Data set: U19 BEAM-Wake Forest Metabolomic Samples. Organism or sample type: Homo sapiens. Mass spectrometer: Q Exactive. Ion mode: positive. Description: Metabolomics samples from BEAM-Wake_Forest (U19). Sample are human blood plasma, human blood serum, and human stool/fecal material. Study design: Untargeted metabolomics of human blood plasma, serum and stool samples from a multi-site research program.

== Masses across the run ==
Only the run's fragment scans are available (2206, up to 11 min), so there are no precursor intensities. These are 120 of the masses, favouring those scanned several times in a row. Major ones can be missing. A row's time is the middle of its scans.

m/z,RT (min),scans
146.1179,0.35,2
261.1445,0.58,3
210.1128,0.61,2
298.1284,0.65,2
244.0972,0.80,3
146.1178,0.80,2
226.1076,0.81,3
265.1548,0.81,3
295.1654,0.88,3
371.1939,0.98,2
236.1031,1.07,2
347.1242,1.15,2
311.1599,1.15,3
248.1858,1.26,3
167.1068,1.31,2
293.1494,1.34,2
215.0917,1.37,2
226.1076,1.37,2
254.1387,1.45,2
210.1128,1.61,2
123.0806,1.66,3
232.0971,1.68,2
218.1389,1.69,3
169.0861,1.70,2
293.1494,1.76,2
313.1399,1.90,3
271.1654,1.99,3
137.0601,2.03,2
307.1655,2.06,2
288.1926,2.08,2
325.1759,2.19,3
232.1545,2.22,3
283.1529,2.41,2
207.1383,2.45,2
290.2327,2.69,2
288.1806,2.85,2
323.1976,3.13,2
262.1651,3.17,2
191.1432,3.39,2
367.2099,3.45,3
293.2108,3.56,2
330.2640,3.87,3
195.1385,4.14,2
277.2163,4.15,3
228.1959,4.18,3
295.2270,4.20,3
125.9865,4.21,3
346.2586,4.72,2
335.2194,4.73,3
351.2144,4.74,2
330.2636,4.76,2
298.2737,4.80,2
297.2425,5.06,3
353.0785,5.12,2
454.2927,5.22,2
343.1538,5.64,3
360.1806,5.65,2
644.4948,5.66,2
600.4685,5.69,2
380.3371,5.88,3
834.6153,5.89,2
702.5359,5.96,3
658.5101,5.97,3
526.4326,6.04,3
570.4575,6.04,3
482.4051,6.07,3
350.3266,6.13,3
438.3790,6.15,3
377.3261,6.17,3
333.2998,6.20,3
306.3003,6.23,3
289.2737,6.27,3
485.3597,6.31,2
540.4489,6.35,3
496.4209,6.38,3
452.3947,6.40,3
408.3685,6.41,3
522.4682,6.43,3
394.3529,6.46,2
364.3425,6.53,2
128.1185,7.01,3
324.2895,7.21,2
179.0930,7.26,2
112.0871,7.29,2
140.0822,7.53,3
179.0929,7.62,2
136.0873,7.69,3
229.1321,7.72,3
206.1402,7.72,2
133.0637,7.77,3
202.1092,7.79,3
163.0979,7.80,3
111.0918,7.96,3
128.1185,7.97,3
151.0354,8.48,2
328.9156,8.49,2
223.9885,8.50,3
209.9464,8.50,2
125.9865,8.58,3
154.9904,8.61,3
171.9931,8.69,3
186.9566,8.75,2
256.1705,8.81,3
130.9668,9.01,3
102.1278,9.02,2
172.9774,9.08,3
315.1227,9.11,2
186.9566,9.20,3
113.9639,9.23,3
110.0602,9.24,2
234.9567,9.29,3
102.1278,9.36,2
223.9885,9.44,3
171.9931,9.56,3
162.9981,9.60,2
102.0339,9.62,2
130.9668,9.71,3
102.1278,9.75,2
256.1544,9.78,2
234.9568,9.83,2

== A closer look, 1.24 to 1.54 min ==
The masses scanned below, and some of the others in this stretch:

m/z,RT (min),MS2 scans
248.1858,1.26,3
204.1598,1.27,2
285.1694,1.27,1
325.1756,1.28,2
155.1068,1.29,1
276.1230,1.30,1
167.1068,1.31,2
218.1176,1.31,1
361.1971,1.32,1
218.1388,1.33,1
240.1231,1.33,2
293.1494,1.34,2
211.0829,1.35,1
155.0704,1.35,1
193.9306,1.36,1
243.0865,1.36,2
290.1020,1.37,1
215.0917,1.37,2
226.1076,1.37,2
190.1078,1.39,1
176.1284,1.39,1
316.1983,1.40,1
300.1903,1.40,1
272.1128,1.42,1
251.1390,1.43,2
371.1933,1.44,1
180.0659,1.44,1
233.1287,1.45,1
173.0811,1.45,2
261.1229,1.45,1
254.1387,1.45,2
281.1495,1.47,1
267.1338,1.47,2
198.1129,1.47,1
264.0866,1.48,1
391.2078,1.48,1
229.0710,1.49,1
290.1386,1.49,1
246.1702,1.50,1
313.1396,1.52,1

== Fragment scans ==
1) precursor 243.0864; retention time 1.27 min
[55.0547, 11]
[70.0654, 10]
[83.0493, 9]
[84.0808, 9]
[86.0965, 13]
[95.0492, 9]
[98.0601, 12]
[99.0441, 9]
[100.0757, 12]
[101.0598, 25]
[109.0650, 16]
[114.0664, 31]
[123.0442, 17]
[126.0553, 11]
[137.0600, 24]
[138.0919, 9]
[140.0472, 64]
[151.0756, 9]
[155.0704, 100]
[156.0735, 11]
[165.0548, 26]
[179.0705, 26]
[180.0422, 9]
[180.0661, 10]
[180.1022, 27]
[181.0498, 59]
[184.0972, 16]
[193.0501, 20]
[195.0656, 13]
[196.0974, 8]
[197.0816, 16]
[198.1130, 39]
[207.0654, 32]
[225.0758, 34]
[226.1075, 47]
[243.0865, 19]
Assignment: Level 4: C11H14O6 | [M+H]+.
Annotated peaks:
55.0547 C4H7+
83.0493 C5H7O+
95.0492 C6H7O+
99.0441 C5H7O2+
101.0598 C5H9O2+
109.0650 C7H9O+
123.0442 C7H7O2+
137.0600 C8H9O2+
140.0472 C7H8O3+•
151.0756 C9H11O2+ (C2H4O4 lost)
155.0704 C8H11O3+ (C3H4O3 lost)
165.0548 C9H9O3+ (C2H6O3 lost)
179.0705 C10H11O3+ (CH2O2 + H2O lost)
181.0498 C9H9O4+ (C2H6O2 lost)
193.0501 C10H9O4+
195.0656 C10H11O4+ (CH4O2 lost)
197.0816 C10H13O4+ (CH2O2 lost)
207.0654 C11H11O4+ (2 H2O lost)
225.0758 C11H13O5+ (H2O lost)
243.0865 C11H15O6+ (precursor)

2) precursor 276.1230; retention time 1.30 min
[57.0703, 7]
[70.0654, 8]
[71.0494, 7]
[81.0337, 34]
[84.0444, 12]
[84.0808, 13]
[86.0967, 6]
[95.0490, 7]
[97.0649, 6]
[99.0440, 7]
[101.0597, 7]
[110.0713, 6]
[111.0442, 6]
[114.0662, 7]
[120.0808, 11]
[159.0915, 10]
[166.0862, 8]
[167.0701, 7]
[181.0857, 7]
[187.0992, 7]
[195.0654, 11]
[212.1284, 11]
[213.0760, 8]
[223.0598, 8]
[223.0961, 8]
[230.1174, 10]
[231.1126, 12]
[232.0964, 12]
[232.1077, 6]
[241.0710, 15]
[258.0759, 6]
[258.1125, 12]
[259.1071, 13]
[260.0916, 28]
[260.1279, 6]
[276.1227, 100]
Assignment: The ion is C15H18NO4+.
Annotated peaks:
57.0703 C4H9+
70.0654 C4H8N+
71.0494 C4H7O+
81.0337 C5H5O+
84.0444 C4H6NO+
84.0808 C5H10N+
86.0967 C5H12N+
95.0490 C6H7O+
97.0649 C6H9O+
99.0440 C5H7O2+
101.0597 C5H9O2+
111.0442 C6H7O2+
120.0808 C8H10N+
166.0862 C9H12NO2+
167.0701 C9H11O3+
181.0857 C10H13O3+ (C5H5NO lost)
187.0992 C12H13NO+•
195.0654 C10H11O4+ (C5H7N lost)
223.0961 C12H15O4+ (C3H3N lost)
230.1174 C14H16NO2+ (CH2O2 lost)
232.0964 C13H14NO3+ (C2H4O lost)
258.1125 C15H16NO3+ (H2O lost)
260.0916 C14H14NO4+ (CH4 lost)
276.1227 C15H18NO4+ (precursor)

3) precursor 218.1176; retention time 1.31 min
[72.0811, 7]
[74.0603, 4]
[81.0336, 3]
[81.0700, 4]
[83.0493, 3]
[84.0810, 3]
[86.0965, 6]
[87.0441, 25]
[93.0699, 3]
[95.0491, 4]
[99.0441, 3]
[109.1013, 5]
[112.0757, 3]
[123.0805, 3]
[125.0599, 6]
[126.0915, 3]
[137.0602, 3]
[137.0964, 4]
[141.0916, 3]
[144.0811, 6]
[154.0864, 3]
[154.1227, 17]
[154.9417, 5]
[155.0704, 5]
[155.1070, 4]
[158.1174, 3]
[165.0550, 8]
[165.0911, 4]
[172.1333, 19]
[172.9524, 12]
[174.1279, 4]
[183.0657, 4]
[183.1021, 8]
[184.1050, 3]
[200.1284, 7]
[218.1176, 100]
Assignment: Tentative composition C13H16NO2+.
Annotated peaks:
72.0811 C4H10N+
74.0603 C3H8NO+
81.0336 C5H5O+
81.0700 C6H9+
83.0493 C5H7O+
84.0810 C5H10N+
86.0965 C5H12N+
87.0441 C4H7O2+
93.0699 C7H9+
95.0491 C6H7O+
99.0441 C5H7O2+
109.1013 C8H13+
112.0757 C6H10NO+
123.0805 C8H11O+ (C5H5NO lost)
125.0599 C7H9O2+ (C6H7N lost)
126.0915 C7H12NO+ (C6H4O lost)
137.0602 C8H9O2+ (C5H7N lost)
137.0964 C9H13O+ (C4H3NO lost)
141.0916 C8H13O2+ (C5H3N lost)
144.0811 C10H10N+ (C3H6O2 lost)
154.0864 C8H12NO2+ (C5H4 lost)
165.0911 C10H13O2+ (C3H3N lost)
174.1279 C12H16N+ (CO2 lost)
218.1176 C13H16NO2+ (precursor)

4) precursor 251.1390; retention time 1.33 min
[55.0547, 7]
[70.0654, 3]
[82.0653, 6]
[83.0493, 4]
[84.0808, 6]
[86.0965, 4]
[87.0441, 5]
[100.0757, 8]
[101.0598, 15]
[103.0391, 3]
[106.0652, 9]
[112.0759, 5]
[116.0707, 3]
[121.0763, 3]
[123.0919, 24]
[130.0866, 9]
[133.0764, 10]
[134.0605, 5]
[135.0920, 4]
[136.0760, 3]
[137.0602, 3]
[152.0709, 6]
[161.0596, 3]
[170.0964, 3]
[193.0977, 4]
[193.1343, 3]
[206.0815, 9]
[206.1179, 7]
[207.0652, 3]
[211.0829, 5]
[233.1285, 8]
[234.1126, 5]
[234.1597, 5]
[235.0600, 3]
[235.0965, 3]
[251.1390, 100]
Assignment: Likely formula C13H18N2O3 ([M+H]+, ion C13H19N2O3+).
Annotated peaks:
55.0547 C4H7+
70.0654 C4H8N+
82.0653 C5H8N+
83.0493 C5H7O+
84.0808 C5H10N+
86.0965 C5H12N+
87.0441 C4H7O2+
100.0757 C5H10NO+
101.0598 C5H9O2+
103.0391 C4H7O3+
106.0652 C7H8N+
112.0759 C6H10NO+
116.0707 C5H10NO2+
121.0763 C7H9N2+
123.0919 C7H11N2+
130.0866 C6H12NO2+
133.0764 C8H9N2+
134.0605 C8H8NO+
135.0920 C8H11N2+
136.0760 C8H10NO+
137.0602 C8H9O2+
152.0709 C8H10NO2+ (C5H9NO lost)
161.0596 C10H9O2+ (C3H10N2O lost)
170.0964 C12H12N+
193.0977 C10H13N2O2+ (C3H6O lost)
193.1343 C11H17N2O+ (C2H2O2 lost)
206.0815 C11H12NO3+ (C2H7N lost)
206.1179 C12H16NO2+ (CH3NO lost)
233.1285 C13H17N2O2+ (H2O lost)
234.1126 C13H16NO3+ (NH3 lost)
251.1390 C13H19N2O3+ (precursor)

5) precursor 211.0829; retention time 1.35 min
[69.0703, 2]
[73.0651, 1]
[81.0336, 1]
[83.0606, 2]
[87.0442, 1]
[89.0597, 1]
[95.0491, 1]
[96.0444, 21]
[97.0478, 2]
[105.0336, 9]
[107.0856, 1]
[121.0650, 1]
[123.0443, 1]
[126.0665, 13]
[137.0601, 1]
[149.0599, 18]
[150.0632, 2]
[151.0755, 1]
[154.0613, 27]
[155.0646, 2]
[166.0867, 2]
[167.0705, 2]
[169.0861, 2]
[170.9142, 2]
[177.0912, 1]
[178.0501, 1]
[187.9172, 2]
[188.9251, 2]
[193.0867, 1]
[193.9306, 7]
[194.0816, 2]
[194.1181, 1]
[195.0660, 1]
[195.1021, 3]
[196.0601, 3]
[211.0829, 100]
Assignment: Likely formula C8H10N4O3 ([M+H]+, ion C8H11N4O3+). Class: Imidazopyrimidines.
Annotated peaks:
69.0703 C5H9+
81.0336 C5H5O+
83.0606 C4H7N2+
87.0442 C4H7O2+
89.0597 C4H9O2+
96.0444 C5H6NO+
126.0665 C5H8N3O+ (C3H3NO2 lost)
154.0613 C6H8N3O2+ (C2H3NO lost)
196.0601 C7H8N4O3+•
211.0829 C8H11N4O3+ (precursor)
Possible structures for C8H10N4O3 [M+H]+ (probability):
0.41 1,3,7-trimethyluric acid, Cn1c(=O)c2c(nc(O)n2C)n(C)c1=O
0.12 1,7,9-trimethyl-3H-purine-2,6,8-trione, Cn1c(=O)[nH]c2c(c1=O)n(C)c(=O)n2C
0.10 1,3,9-trimethyluric acid, Cn1c(=O)c2[nH]c(=O)n(C)c2n(C)c1=O
0.37 other

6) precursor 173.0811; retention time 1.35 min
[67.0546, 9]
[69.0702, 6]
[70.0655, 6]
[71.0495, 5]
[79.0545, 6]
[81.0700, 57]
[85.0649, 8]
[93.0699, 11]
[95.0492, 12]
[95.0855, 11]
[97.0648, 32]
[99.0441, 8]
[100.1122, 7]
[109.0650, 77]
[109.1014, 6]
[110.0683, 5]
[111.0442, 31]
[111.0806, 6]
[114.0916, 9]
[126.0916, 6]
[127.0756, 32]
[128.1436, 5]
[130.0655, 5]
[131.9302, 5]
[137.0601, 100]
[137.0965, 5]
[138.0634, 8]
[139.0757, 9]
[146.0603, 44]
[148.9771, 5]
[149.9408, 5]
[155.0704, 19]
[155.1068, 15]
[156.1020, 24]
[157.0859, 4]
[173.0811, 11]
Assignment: The ion is C8H13O4+.
Annotated peaks:
67.0546 C5H7+
69.0702 C5H9+
71.0495 C4H7O+
79.0545 C6H7+ (C2H6O4 lost)
81.0700 C6H9+ (C2H4O4 lost)
85.0649 C5H9O+ (C3H4O3 lost)
93.0699 C7H9+ (CH4O4 lost)
95.0492 C6H7O+ (C2H6O3 lost)
95.0855 C7H11+ (CH2O4 lost)
97.0648 C6H9O+ (C2H4O3 lost)
99.0441 C5H7O2+ (C3H6O2 lost)
109.0650 C7H9O+ (CH2O2 + H2O lost)
111.0442 C6H7O2+ (C2H6O2 lost)
111.0806 C7H11O+ (CH2O3 lost)
127.0756 C7H11O2+ (CH2O2 lost)
137.0601 C8H9O2+ (2 H2O lost)
155.0704 C8H11O3+ (H2O lost)
173.0811 C8H13O4+ (precursor)

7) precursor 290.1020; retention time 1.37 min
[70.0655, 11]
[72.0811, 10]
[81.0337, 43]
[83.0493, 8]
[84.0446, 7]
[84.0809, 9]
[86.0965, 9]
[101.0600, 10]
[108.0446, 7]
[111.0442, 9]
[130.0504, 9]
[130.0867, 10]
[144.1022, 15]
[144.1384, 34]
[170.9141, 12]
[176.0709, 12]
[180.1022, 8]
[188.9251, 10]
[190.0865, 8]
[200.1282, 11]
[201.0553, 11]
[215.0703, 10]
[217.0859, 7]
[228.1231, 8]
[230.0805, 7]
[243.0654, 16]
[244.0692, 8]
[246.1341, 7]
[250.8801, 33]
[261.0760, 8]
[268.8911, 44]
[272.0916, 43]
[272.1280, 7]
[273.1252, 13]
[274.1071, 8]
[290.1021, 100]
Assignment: Tentative composition C15H16NO5+. This scan alone may not settle the call.
Annotated peaks:
70.0655 C4H8N+
72.0811 C4H10N+
81.0337 C5H5O+
83.0493 C5H7O+
84.0446 C4H6NO+
84.0809 C5H10N+
101.0600 C5H9O2+
108.0446 C6H6NO+
111.0442 C6H7O2+
130.0504 C5H8NO3+
176.0709 C10H10NO2+
190.0865 C11H12NO2+
201.0553 C12H9O3+ (C3H7NO2 lost)
215.0703 C13H11O3+ (C2H5NO2 lost)
217.0859 C13H13O3+ (C2H3NO2 lost)
243.0654 C14H11O4+ (CH5NO lost)
261.0760 C14H13O5+ (CH3N lost)
272.0916 C15H14NO4+ (H2O lost)
290.1021 C15H16NO5+ (precursor)

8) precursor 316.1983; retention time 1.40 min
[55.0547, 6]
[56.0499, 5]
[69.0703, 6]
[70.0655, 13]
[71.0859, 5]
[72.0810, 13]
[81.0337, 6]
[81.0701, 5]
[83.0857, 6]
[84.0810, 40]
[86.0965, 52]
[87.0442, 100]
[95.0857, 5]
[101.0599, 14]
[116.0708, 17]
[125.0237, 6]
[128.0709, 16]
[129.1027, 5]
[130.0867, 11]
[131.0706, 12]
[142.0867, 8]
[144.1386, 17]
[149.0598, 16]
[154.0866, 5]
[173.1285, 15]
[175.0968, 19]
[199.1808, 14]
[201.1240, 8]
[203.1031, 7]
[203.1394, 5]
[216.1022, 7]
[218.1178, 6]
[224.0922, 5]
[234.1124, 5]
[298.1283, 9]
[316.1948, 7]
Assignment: Fragments with one fitting formula: 173.1285 C8H17N2O2+, 154.0866 C8H12NO2+, 144.1386 C8H18NO+, 142.0867 C7H12NO2+, 130.0867 C6H12NO2+, 129.1027 C6H13N2O+, 128.0709 C6H10NO2+, 116.0708 C5H10NO2+, 101.0599 C5H9O2+, 87.0442 C4H7O2+, 86.0965 C5H12N+, 84.0810 C5H10N+, 83.0857 C6H11+, 81.0701 C6H9+, 81.0337 C5H5O+, 72.0810 C4H10N+, 71.0859 C5H11+, 70.0655 C4H8N+, 69.0703 C5H9+, 55.0547 C4H7+. Formula candidates: C13H26N5O4+, score 0.31.

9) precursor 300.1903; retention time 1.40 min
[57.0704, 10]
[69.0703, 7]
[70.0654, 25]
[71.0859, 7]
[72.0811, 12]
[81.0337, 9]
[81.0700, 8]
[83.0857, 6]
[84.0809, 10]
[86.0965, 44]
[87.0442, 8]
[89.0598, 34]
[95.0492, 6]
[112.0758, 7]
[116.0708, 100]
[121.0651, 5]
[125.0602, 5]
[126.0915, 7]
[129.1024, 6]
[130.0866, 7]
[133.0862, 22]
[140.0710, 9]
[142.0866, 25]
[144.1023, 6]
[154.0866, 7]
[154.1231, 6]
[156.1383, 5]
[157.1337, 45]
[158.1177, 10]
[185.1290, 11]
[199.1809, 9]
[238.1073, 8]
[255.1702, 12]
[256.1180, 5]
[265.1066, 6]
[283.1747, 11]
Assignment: Likely formula C14H25N3O4 ([M+H]+, ion C14H26N3O4+). Class: Carboxylic acids and derivatives.
Annotated peaks:
57.0704 C4H9+
69.0703 C5H9+
70.0654 C4H8N+
71.0859 C5H11+
72.0811 C4H10N+
81.0337 C5H5O+
81.0700 C6H9+
83.0857 C6H11+
84.0809 C5H10N+
86.0965 C5H12N+
87.0442 C4H7O2+
95.0492 C6H7O+
112.0758 C6H10NO+
116.0708 C5H10NO2+
121.0651 C8H9O+
125.0602 C7H9O2+
126.0915 C7H12NO+
129.1024 C6H13N2O+
130.0866 C6H12NO2+
140.0710 C7H10NO2+
142.0866 C7H12NO2+
144.1023 C7H14NO2+
154.0866 C8H12NO2+
154.1231 C9H16NO+
156.1383 C9H18NO+
157.1337 C8H17N2O+
158.1177 C8H16NO2+
185.1290 C9H17N2O2+
199.1809 C11H23N2O+
255.1702 C13H23N2O3+ (CH3NO lost)
Possible structures for C14H25N3O4 [M+H]+ (probability):
0.07 Ala-Ile-Pro, CCC(C)C(NC(=O)C(C)N)C(=O)N1CCCC1C(=O)O
0.07 Leu-Ala-Pro, CC(C)CC(N)C(=O)NC(C)C(=O)N1CCCC1C(=O)O
0.03 Ala-Leu-Pro, CC(C)CC(NC(=O)C(C)N)C(=O)N1CCCC1C(=O)O
0.03 Ile-Ala-Pro, CCC(C)C(N)C(=O)NC(C)C(=O)N1CCCC1C(=O)O
0.80 other

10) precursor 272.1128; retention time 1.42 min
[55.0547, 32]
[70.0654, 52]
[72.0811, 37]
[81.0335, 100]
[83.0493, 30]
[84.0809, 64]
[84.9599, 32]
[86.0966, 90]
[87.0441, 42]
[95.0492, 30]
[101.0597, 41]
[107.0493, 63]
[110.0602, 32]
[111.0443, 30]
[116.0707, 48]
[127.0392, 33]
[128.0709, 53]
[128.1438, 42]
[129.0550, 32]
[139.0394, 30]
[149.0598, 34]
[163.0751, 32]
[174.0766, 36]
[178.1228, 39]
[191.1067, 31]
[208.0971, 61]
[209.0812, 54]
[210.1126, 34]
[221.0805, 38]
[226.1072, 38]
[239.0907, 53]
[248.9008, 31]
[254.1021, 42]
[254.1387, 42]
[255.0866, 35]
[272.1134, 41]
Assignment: Likely formula C12H17NO6 ([M+H]+, ion C12H18NO6+).
Annotated peaks:
55.0547 C4H7+
70.0654 C4H8N+
72.0811 C4H10N+
81.0335 C5H5O+
83.0493 C5H7O+
84.0809 C5H10N+
86.0966 C5H12N+
87.0441 C4H7O2+
95.0492 C6H7O+
101.0597 C5H9O2+
107.0493 C7H7O+
110.0602 C6H8NO+
111.0443 C6H7O2+
116.0707 C5H10NO2+
127.0392 C6H7O3+
128.0709 C6H10NO2+
129.0550 C6H9O3+
139.0394 C7H7O3+
149.0598 C9H9O2+
163.0751 C10H11O2+
174.0766 C7H12NO4+ (C5H6O2 lost)
208.0971 C11H14NO3+ (CH2O2 + H2O lost)
209.0812 C11H13O4+ (CH5NO2 lost)
210.1126 C11H16NO3+ (CH2O3 lost)
226.1072 C11H16NO4+ (CH2O2 lost)
254.1021 C12H16NO5+ (H2O lost)
255.0866 C12H15O6+ (NH3 lost)
272.1134 C12H18NO6+ (precursor)

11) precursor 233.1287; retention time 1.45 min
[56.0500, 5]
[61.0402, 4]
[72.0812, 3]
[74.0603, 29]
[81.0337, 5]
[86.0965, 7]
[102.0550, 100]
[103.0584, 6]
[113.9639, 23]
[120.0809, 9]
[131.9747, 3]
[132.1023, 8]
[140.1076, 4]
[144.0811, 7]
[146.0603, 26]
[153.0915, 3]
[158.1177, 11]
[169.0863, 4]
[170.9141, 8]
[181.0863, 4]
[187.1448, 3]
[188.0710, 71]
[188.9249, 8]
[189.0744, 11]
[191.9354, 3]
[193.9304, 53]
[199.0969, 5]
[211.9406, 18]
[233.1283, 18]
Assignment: Likely 2-(dimethylamino)-3-(1H-indol-3-yl)propanoic acid, CN(C)C(Cc1c[nH]c2ccccc12)C(=O)O (C13H16N2O2, [M+H]+).
Annotated peaks:
56.0500 C3H6N+
74.0603 C3H8NO+
81.0337 C5H5O+
86.0965 C5H12N+
102.0550 C4H8NO2+ (piece *C(C(=O)O)N(C)C)
120.0809 C8H10N+
140.1076 C8H14NO+ (C5H3NO lost)
144.0811 C10H10N+ (C3H7NO2 lost)
146.0603 C9H8NO+ (C4H9NO lost)
188.0710 C11H10NO2+ (C2H7N lost)
233.1283 C13H17N2O2+ (precursor)
Possible structures for C13H16N2O2 [M+H]+ (probability):
0.72 2-(dimethylamino)-3-(1H-indol-3-yl)propanoic acid, CN(C)C(Cc1c[nH]c2ccccc12)C(=O)O
0.28 other

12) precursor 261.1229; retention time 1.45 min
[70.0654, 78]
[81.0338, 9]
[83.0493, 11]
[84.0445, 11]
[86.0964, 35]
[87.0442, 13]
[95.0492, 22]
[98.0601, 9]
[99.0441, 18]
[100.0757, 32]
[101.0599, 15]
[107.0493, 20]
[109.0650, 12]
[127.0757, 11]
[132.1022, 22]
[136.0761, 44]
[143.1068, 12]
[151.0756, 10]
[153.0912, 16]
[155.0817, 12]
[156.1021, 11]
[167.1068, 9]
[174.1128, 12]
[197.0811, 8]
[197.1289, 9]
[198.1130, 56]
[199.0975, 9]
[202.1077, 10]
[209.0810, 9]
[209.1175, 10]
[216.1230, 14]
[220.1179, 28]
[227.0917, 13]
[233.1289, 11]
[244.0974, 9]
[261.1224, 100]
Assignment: [M+H]+ of C14H16N2O3; probably cyclo(tyrosyl-prolyl), O=C1NC(Cc2ccc(O)cc2)C(=O)N2CCCC12 or a near isomer. Class: Carboxylic acids and derivatives.
Annotated peaks:
70.0654 C4H8N+
81.0338 C5H5O+
83.0493 C5H7O+
84.0445 C4H6NO+
86.0964 C5H12N+
87.0442 C4H7O2+
95.0492 C6H7O+
98.0601 C5H8NO+
99.0441 C5H7O2+
100.0757 C5H10NO+
101.0599 C5H9O2+
107.0493 C7H7O+
109.0650 C7H9O+
127.0757 C7H11O2+
136.0761 C8H10NO+
151.0756 C9H11O2+
153.0912 C9H13O2+
155.0817 C7H11N2O2+
156.1021 C8H14NO2+
167.1068 C10H15O2+ (C4H2N2O lost)
233.1289 C13H17N2O2+ (CO lost)
244.0974 C14H14NO3+ (NH3 lost)
261.1224 C14H17N2O3+ (precursor)
Possible structures for C14H16N2O3 [M+H]+ (probability):
0.32 cyclo(tyrosyl-prolyl), O=C1NC(Cc2ccc(O)cc2)C(=O)N2CCCC12
0.68 other

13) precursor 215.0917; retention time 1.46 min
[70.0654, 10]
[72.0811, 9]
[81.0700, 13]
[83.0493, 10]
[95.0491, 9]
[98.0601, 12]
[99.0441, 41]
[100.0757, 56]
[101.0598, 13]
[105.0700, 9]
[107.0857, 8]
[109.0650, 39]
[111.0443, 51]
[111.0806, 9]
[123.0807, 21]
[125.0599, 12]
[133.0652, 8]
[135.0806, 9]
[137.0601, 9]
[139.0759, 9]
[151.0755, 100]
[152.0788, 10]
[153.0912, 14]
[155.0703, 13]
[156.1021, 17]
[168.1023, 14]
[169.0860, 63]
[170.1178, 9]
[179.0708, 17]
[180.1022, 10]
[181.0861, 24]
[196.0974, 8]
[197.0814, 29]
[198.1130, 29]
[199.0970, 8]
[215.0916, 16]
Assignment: Likely formula C10H14O5 ([M+H]+, ion C10H15O5+).
Annotated peaks:
81.0700 C6H9+
83.0493 C5H7O+
95.0491 C6H7O+
99.0441 C5H7O2+
101.0598 C5H9O2+
105.0700 C8H9+
107.0857 C8H11+
109.0650 C7H9O+
111.0443 C6H7O2+
111.0806 C7H11O+
123.0807 C8H11O+ (C2H4O4 lost)
125.0599 C7H9O2+ (C3H6O3 lost)
133.0652 C9H9O+
135.0806 C9H11O+ (CH4O4 lost)
137.0601 C8H9O2+ (C2H6O3 lost)
139.0759 C8H11O2+ (C2H4O3 lost)
151.0755 C9H11O2+ (CH2O2 + H2O lost)
153.0912 C9H13O2+ (CH2O3 lost)
155.0703 C8H11O3+ (C2H4O2 lost)
169.0860 C9H13O3+ (CH2O2 lost)
179.0708 C10H11O3+ (2 H2O lost)
197.0814 C10H13O4+ (H2O lost)
215.0916 C10H15O5+ (precursor)

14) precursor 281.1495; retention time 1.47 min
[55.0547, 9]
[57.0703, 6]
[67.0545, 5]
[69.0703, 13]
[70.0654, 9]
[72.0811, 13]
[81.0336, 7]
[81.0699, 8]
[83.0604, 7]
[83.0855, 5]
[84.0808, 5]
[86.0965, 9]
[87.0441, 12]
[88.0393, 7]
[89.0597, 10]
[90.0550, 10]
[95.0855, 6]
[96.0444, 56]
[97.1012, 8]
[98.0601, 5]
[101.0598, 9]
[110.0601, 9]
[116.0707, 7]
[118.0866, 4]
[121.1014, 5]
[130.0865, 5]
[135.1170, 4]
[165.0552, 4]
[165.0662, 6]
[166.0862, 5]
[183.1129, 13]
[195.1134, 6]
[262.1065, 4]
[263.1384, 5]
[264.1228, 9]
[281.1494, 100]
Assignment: Likely formula C14H20N2O4 ([M+H]+, ion C14H21N2O4+).
Annotated peaks:
55.0547 C4H7+
57.0703 C4H9+
67.0545 C5H7+
69.0703 C5H9+
70.0654 C4H8N+
72.0811 C4H10N+
81.0336 C5H5O+
81.0699 C6H9+
83.0604 C4H7N2+
83.0855 C6H11+
84.0808 C5H10N+
86.0965 C5H12N+
87.0441 C4H7O2+
88.0393 C3H6NO2+
90.0550 C3H8NO2+
95.0855 C7H11+
96.0444 C5H6NO+
97.1012 C7H13+
98.0601 C5H8NO+
101.0598 C5H9O2+
110.0601 C6H8NO+
116.0707 C5H10NO2+
118.0866 C5H12NO2+
121.1014 C9H13+
130.0865 C6H12NO2+
135.1170 C10H15+
165.0552 C9H9O3+
165.0662 C8H9N2O2+
166.0862 C9H12NO2+
183.1129 C9H15N2O2+ (C5H6O2 lost)
195.1134 C10H15N2O2+ (C4H6O2 lost)
264.1228 C14H18NO4+ (NH3 lost)
281.1494 C14H21N2O4+ (precursor)

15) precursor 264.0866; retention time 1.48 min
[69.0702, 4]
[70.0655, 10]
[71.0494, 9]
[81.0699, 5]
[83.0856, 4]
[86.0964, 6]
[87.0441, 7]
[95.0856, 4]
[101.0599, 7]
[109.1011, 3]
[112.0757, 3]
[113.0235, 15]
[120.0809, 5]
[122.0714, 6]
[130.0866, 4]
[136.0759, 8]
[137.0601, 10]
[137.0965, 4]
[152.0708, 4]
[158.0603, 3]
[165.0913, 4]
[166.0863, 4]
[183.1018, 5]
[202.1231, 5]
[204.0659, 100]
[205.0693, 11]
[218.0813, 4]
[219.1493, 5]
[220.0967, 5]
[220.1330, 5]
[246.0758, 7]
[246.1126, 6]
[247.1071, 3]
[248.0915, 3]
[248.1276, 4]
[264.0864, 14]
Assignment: Likely formula C13H13NO5 ([M+H]+, ion C13H14NO5+).
Annotated peaks:
70.0655 C4H8N+
71.0494 C4H7O+
81.0699 C6H9+
87.0441 C4H7O2+
101.0599 C5H9O2+
113.0235 C5H5O3+
120.0809 C8H10N+
136.0759 C8H10NO+
137.0601 C8H9O2+
165.0913 C10H13O2+ (C3HNO3 lost)
204.0659 C11H10NO3+ (C2H4O2 lost)
220.0967 C12H14NO3+ (CO2 lost)
246.0758 C13H12NO4+ (H2O lost)
264.0864 C13H14NO5+ (precursor)

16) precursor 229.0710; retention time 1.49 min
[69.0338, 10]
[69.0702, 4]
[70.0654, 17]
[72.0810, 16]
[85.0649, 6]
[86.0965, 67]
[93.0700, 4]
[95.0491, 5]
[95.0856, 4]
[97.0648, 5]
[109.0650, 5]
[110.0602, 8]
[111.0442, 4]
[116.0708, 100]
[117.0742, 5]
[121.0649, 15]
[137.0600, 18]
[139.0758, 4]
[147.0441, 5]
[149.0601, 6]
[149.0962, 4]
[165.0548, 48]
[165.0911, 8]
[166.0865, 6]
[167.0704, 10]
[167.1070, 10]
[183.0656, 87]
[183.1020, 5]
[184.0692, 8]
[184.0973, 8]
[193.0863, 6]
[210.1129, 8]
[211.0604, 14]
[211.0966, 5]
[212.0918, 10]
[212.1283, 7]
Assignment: Mass differences fit H2O to 211.0604, CH2O2 to 183.0656, CH2O2 + H2O to 165.0548. Fragments with one fitting formula: 166.0865 C9H12NO2+, 137.0600 C8H9O2+, 121.0649 C8H9O+, 110.0602 C6H8NO+, 109.0650 C7H9O+, 85.0649 C5H9O+, 70.0654 C4H8N+, 69.0338 C4H5O+.

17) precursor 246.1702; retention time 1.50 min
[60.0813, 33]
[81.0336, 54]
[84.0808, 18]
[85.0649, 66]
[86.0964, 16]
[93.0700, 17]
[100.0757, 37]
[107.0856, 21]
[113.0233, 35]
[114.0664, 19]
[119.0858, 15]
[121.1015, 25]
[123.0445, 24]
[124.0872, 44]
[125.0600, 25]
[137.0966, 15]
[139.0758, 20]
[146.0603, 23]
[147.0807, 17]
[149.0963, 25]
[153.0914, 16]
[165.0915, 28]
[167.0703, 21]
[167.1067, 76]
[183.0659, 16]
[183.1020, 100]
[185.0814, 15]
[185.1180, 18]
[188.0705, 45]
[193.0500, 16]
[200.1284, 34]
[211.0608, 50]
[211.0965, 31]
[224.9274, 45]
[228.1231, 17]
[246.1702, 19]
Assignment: The ion is C12H24NO4+.
Annotated peaks:
81.0336 C5H5O+
85.0649 C5H9O+
93.0700 C7H9+
107.0856 C8H11+
113.0233 C5H5O3+
119.0858 C9H11+
121.1015 C9H13+
123.0445 C7H7O2+
125.0600 C7H9O2+
137.0966 C9H13O+
147.0807 C10H11O+
149.0963 C10H13O+
153.0914 C9H13O2+
165.0915 C10H13O2+
167.1067 C10H15O2+
183.1020 C10H15O3+
185.1180 C10H17O3+ (C2H7NO lost)
200.1284 C10H18NO3+ (C2H6O lost)
246.1702 C12H24NO4+ (precursor)

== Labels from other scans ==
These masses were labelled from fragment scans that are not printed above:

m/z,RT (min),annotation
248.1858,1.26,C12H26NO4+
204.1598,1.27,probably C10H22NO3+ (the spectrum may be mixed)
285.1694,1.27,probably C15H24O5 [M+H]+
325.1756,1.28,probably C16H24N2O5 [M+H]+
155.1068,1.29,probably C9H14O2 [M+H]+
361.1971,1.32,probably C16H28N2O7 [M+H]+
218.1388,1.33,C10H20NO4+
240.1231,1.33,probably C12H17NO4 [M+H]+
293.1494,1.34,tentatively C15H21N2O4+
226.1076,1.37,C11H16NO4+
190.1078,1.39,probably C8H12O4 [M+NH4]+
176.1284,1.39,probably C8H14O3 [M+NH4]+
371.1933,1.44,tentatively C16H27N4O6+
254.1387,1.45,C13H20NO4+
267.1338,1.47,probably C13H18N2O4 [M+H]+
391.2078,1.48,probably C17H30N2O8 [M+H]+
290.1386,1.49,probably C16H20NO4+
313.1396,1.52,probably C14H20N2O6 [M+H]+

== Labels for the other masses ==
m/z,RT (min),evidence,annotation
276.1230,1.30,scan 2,C15H18NO4+
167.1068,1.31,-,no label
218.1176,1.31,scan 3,tentatively C13H16NO2+
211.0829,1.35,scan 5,probably C8H10N4O3 [M+H]+
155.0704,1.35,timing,probably [M+H-H2O]+ of the molecule that gives 190.1078 (C8H12O4)
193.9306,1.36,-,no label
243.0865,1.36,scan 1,probably C11H14O6 [M+H]+
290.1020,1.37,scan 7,tentatively C15H16NO5+
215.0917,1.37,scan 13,probably C10H14O5 [M+H]+
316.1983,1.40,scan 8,no label
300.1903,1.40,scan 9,probably C14H25N3O4 [M+H]+
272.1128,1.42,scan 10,probably C12H17NO6 [M+H]+
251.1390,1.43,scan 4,probably C13H18N2O3 [M+H]+
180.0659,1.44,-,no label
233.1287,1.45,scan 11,"likely 2-(dimethylamino)-3-(1H-indol-3-yl)propanoic acid, C13H16N2O2 [M+H]+"
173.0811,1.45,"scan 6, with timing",probably [M+H]+ of the molecule that gives 190.1078 (C8H12O4)
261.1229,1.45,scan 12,"likely cyclo(tyrosyl-prolyl) or an isomer, C14H16N2O3 [M+H]+"
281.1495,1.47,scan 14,probably C14H20N2O4 [M+H]+
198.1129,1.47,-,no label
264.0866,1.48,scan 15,probably C13H13NO5 [M+H]+
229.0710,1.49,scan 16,no label
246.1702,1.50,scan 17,C12H24NO4+

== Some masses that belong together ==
- At 1.39 min, 3 masses probably come from one molecule, C8H12O4: 190.1078 [M+NH4]+, 173.0811 [M+H]+ and 155.0704 [M+H-H2O]+.